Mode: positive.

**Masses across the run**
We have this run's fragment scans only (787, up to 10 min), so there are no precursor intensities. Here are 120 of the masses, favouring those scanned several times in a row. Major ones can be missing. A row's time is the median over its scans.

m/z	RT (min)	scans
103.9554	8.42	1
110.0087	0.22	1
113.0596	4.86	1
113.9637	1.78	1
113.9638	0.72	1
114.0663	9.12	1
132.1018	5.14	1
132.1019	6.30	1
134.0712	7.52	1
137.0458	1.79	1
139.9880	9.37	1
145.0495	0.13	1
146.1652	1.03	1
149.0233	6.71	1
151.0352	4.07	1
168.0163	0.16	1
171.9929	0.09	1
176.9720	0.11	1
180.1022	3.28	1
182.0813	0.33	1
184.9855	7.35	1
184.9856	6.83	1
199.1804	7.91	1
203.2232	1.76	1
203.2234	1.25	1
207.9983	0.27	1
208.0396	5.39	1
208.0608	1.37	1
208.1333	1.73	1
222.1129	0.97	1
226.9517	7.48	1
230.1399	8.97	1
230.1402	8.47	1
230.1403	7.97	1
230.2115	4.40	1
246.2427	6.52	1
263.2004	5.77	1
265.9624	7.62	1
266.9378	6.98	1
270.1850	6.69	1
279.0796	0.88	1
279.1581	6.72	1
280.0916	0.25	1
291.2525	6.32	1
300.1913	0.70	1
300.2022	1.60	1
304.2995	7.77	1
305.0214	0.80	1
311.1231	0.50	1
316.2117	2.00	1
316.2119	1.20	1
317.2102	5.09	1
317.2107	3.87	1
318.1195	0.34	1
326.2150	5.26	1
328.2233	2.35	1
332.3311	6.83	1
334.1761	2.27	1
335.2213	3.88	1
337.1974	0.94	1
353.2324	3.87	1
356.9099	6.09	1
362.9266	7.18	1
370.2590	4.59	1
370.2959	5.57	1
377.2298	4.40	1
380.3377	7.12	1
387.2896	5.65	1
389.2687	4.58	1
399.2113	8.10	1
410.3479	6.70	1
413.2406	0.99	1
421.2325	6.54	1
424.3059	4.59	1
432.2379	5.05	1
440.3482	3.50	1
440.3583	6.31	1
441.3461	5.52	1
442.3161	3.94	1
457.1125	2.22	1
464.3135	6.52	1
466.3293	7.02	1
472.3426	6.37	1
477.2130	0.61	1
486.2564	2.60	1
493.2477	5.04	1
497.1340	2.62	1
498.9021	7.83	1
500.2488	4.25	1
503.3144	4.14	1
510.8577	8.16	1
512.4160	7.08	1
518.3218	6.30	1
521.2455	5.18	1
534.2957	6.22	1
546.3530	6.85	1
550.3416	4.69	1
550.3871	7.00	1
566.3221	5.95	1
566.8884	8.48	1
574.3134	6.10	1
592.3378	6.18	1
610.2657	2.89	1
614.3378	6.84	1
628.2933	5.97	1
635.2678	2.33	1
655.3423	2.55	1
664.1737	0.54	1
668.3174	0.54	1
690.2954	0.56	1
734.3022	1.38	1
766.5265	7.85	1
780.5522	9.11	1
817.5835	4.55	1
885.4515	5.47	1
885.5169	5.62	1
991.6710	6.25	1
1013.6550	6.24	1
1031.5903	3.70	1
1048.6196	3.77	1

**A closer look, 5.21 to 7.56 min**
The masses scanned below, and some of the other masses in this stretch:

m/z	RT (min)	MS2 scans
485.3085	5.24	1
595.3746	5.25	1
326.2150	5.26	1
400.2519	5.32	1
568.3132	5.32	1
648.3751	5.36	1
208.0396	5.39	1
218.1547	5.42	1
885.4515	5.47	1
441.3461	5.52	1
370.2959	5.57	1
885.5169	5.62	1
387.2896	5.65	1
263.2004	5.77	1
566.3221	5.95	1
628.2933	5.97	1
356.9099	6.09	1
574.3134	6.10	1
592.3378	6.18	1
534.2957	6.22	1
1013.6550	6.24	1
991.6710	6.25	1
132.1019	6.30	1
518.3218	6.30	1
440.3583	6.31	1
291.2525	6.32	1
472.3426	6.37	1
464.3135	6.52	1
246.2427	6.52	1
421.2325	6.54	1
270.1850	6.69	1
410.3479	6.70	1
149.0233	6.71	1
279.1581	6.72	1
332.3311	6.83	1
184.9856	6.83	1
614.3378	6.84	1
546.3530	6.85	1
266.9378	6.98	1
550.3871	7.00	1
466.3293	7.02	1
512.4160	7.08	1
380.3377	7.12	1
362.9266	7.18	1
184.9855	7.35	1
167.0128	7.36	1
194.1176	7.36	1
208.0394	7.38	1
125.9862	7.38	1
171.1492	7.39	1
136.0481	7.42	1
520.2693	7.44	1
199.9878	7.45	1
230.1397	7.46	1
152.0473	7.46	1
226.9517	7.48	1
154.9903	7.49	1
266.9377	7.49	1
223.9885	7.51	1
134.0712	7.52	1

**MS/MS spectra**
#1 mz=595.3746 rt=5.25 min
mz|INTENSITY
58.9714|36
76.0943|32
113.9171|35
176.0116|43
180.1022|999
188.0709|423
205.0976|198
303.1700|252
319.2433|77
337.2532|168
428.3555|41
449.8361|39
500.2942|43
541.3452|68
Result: [M+H]+ of C35H50N2O6; probably Trp-CA, CC(CCC(=O)NC(Cc1c[nH]c2ccccc12)C(=O)O)C1CCC2C3C(O)CC4CC(O)CCC4(C)C3CC(O)C12C or a near isomer. Class: Steroids and steroid derivatives.
Annotated peaks: m/z 337.2532 C24H33O+ | m/z 319.2433 C24H31+ | m/z 303.1700 C17H23N2O3+ | m/z 205.0976 C11H13N2O2+ | m/z 188.0709 C11H10NO2+ | m/z 180.1022 C10H14NO2+
Chance of each structure for C35H50N2O6 [M+H]+: Trp-CA, CC(CCC(=O)NC(Cc1c[nH]c2ccccc12)C(=O)O)C1CCC2C3C(O)CC4CC(O)CCC4(C)C3CC(O)C12C, p=21% | none of these, p=79%

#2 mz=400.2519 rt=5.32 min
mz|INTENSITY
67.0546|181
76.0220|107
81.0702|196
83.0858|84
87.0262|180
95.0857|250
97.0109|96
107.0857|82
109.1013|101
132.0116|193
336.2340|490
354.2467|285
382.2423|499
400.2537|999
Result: The ion is C21H38NO4S+.
Annotated peaks: m/z 400.2537 C21H38NO4S+ (precursor) | m/z 382.2423 C21H36NO3S+ (loss of H2O) | m/z 354.2467 C20H36NO2S+ (loss of CH2O2) | m/z 132.0116 C4H6NO2S+ | m/z 109.1013 C8H13+ | m/z 107.0857 C8H11+ | m/z 97.0109 C5H5S+ | m/z 95.0857 C7H11+ | m/z 87.0262 C4H7S+ | m/z 83.0858 C6H11+ | m/z 81.0702 C6H9+ | m/z 76.0220 C2H6NS+ | m/z 67.0546 C5H7+

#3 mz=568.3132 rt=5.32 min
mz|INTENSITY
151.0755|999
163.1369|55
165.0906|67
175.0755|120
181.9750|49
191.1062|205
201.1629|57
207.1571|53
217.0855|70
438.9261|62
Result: Tentative composition C29H46NO10+.
Annotated peaks: m/z 217.0855 C13H13O3+ | m/z 191.1062 C12H15O2+ | m/z 175.0755 C11H11O2+ | m/z 165.0906 C10H13O2+ | m/z 151.0755 C9H11O2+

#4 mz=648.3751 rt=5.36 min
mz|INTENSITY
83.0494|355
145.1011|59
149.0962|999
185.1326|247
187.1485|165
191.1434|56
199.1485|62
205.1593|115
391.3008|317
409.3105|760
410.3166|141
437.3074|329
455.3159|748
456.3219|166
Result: The ion is C35H54NO10+.
Annotated peaks: m/z 455.3159 C29H43O4+ (loss of C6H11NO6) | m/z 437.3074 C32H39N+• | m/z 409.3105 C28H41O2+ | m/z 391.3008 C28H39O+ | m/z 205.1593 C14H21O+ | m/z 199.1485 C15H19+ | m/z 191.1434 C13H19O+ | m/z 187.1485 C14H19+ | m/z 185.1326 C14H17+ | m/z 149.0962 C10H13O+ | m/z 145.1011 C11H13+ | m/z 83.0494 C5H7O+

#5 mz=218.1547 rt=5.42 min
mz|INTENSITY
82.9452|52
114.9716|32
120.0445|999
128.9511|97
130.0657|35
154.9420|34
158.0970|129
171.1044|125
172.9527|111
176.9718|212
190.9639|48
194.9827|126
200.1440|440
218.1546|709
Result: The ion is C14H20NO+.
Annotated peaks: m/z 218.1546 C14H20NO+ (precursor) | m/z 200.1440 C14H18N+ (loss of H2O) | m/z 171.1044 C12H13N+• | m/z 158.0970 C11H12N+ (loss of C3H8O) | m/z 120.0445 C7H6NO+ (loss of C7H14)

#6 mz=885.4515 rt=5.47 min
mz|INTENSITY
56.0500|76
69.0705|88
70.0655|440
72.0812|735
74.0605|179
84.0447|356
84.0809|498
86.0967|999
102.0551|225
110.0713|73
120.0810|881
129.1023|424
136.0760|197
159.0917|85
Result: Low-mass fragments fit 159.0917 C10H11N2+, 136.0760 C8H10NO+, 129.1023 C6H13N2O+, 120.0810 C8H10N+, 110.0713 C5H8N3+, 102.0551 C4H8NO2+, 86.0967 C5H12N+, 84.0809 C5H10N+, 84.0447 C4H6NO+, 74.0605 C3H8NO+, 72.0812 C4H10N+, 70.0655 C4H8N+, 56.0500 C3H6N+. Formula: undetermined. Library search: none.

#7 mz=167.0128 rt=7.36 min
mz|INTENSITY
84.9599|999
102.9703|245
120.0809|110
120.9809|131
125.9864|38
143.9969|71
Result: Reads as inorganic or metal-containing ion.

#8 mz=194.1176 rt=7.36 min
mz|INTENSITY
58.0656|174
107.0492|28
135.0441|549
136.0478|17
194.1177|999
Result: Tentatively (4-carboxyphenyl)methyl-trimethylazanium, C[N+](C)(C)Cc1ccc(C(=O)O)cc1 (C11H16NO2, [M]+).
Annotated peaks: m/z 194.1177 C11H16NO2+ (precursor) | m/z 135.0441 C8H7O2+ (loss of C3H9N) | m/z 107.0492 C7H7O+ (loss of C4H9NO) | m/z 58.0656 C3H8N+ (loss of C8H8O2)
Chance of each structure for C11H16NO2 [M]+: (4-carboxyphenyl)methyl-trimethylazanium, C[N+](C)(C)Cc1ccc(C(=O)O)cc1, p=58% | (3-carboxyphenyl)methyl-trimethylazanium, C[N+](C)(C)Cc1cccc(C(=O)O)c1, p=6% | none of these, p=36%

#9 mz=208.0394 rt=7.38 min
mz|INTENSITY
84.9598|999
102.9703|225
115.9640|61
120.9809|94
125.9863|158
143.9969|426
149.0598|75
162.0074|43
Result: Probably not a sample metabolite as such: calcium adduct ion, CaC7H10N3O2+.

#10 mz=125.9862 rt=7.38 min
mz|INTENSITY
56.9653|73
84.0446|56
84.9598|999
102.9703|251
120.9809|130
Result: Probably not a sample metabolite as such: calcium adduct ion, CaC3H4NO2+.

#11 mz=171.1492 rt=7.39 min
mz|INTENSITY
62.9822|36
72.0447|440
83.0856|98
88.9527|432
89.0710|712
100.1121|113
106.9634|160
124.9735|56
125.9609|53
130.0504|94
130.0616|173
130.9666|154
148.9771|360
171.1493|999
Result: C9H19N2O+; most likely C9H18N2O as [M+H]+. No structure assigned.

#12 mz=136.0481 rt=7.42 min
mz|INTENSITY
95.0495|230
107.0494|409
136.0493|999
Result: Tentative composition C4H7N3NaO+. Another ion of the same compound would help confirm this.

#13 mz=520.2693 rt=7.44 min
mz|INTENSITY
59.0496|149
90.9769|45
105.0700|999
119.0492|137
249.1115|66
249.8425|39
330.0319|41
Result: Low-mass fragments fit 105.0700 C8H9+, 59.0496 C3H7O+. Formula: undetermined. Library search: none.

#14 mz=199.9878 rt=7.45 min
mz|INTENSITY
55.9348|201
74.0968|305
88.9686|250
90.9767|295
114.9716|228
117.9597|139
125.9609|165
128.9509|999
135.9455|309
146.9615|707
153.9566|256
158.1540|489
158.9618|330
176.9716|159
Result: Probably not a sample metabolite as such: iron adduct ion, FeC5H8N2O3+.

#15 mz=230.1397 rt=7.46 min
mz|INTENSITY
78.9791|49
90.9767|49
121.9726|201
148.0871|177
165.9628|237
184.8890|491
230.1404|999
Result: Tentative composition C12H16N5+. Another ion of the same compound would help confirm this.

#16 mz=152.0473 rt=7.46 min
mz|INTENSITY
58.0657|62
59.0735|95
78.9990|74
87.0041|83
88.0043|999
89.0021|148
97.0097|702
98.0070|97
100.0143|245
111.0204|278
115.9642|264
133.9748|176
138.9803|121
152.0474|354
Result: Tentative composition C6H11KNO+. Another ion of the same compound would help confirm this. Some main peaks are unassigned, so the spectrum may be mixed.

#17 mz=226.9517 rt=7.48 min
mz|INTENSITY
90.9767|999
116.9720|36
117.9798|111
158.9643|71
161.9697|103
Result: Reads as salt cluster ion.

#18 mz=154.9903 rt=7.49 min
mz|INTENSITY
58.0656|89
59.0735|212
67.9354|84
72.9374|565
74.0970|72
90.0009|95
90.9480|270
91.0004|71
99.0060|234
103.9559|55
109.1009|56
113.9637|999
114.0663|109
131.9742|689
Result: Reads as inorganic or metal-containing ion.

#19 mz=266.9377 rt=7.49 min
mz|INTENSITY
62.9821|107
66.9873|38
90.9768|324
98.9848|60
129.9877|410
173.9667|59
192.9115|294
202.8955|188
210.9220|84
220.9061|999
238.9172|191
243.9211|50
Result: Reads as inorganic or metal-containing ion.

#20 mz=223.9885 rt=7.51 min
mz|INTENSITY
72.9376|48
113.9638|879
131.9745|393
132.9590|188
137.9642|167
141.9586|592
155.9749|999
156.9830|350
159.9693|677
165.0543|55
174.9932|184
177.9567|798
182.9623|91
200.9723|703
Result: Reads as inorganic or metal-containing ion.

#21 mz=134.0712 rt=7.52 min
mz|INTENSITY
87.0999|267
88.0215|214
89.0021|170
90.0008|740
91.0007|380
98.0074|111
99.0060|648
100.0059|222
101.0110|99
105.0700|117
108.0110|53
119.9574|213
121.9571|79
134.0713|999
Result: Tentative composition C7H8N3+. This scan alone may not settle the call. Some main peaks are unassigned, so the spectrum may be mixed.

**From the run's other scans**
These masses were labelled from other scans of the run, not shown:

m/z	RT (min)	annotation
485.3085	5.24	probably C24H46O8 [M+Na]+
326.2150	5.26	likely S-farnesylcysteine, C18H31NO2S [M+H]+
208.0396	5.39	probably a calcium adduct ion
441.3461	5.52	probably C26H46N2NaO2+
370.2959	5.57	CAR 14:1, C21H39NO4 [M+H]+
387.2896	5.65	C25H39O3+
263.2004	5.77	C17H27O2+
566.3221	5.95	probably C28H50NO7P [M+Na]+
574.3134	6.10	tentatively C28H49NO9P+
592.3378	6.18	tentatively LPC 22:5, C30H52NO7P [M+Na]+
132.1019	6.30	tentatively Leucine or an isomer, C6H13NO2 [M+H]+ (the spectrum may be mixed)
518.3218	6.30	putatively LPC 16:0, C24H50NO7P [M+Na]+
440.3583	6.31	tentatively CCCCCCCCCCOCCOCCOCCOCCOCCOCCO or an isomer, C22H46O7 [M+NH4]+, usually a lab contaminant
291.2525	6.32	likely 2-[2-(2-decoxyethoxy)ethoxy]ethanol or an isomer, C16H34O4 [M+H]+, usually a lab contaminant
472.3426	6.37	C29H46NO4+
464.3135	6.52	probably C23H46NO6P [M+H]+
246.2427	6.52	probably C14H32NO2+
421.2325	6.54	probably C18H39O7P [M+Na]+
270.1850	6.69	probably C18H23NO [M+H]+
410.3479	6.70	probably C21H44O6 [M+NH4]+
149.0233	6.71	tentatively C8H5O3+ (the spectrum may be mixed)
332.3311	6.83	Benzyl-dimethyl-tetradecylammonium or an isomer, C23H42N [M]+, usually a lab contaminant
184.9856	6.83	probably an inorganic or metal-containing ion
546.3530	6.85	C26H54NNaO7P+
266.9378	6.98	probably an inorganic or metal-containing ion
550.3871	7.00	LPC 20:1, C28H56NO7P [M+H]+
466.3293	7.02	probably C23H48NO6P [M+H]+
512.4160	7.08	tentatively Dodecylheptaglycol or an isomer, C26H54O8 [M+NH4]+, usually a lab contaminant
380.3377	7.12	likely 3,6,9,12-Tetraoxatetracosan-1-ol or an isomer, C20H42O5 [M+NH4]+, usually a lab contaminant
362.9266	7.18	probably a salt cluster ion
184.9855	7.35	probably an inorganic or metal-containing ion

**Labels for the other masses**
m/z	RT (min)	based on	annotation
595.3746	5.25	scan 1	likely Trp-CA or an isomer, C35H50N2O6 [M+H]+
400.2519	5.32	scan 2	C21H38NO4S+
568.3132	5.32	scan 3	tentatively C29H46NO10+
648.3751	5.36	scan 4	C35H54NO10+
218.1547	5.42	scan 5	C14H20NO+
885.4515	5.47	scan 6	unknown
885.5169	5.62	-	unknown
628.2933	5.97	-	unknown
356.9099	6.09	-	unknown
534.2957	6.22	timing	probably [M+K]+ of the molecule that gives 518.3218 (putatively LPC 16:0)
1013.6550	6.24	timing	probably [2M+Na]+ of the molecule that gives 518.3218 (putatively LPC 16:0)
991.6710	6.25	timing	probably [2M+H]+ of the molecule that gives 518.3218 (putatively LPC 16:0)
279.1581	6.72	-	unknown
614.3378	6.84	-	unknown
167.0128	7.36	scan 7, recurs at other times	probably an inorganic or metal-containing ion (perhaps background, or a peak's tail)
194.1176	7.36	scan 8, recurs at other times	tentatively (4-carboxyphenyl)methyl-trimethylazanium, C11H16NO2 [M]+, usually a lab contaminant (perhaps background, or a peak's tail)
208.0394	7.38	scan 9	probably a calcium adduct ion
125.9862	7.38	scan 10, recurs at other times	probably a calcium adduct ion (perhaps background, or a peak's tail)
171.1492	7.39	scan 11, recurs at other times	probably C9H18N2O [M+H]+ (perhaps background, or a peak's tail)
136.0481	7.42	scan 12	tentatively C4H7N3NaO+
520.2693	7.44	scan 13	unknown
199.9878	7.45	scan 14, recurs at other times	probably an iron adduct ion (perhaps background, or a peak's tail)
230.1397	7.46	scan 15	tentatively C12H16N5+
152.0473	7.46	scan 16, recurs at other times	tentatively C6H11KNO+ (the spectrum may be mixed) (perhaps background, or a peak's tail)
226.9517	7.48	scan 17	probably a salt cluster ion
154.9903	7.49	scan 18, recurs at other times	probably an inorganic or metal-containing ion (perhaps background, or a peak's tail)
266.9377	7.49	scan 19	probably an inorganic or metal-containing ion
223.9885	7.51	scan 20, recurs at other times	probably an inorganic or metal-containing ion (perhaps background, or a peak's tail)
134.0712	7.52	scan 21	tentatively C7H8N3+ (the spectrum may be mixed)

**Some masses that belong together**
- At 6.30 min, 4 masses probably come from one molecule, putatively LPC 16:0 (C24H50NO7P): 518.3218 [M+Na]+, 534.2957 [M+K]+, 991.6710 [2M+H]+ and 1013.6550 [2M+Na]+.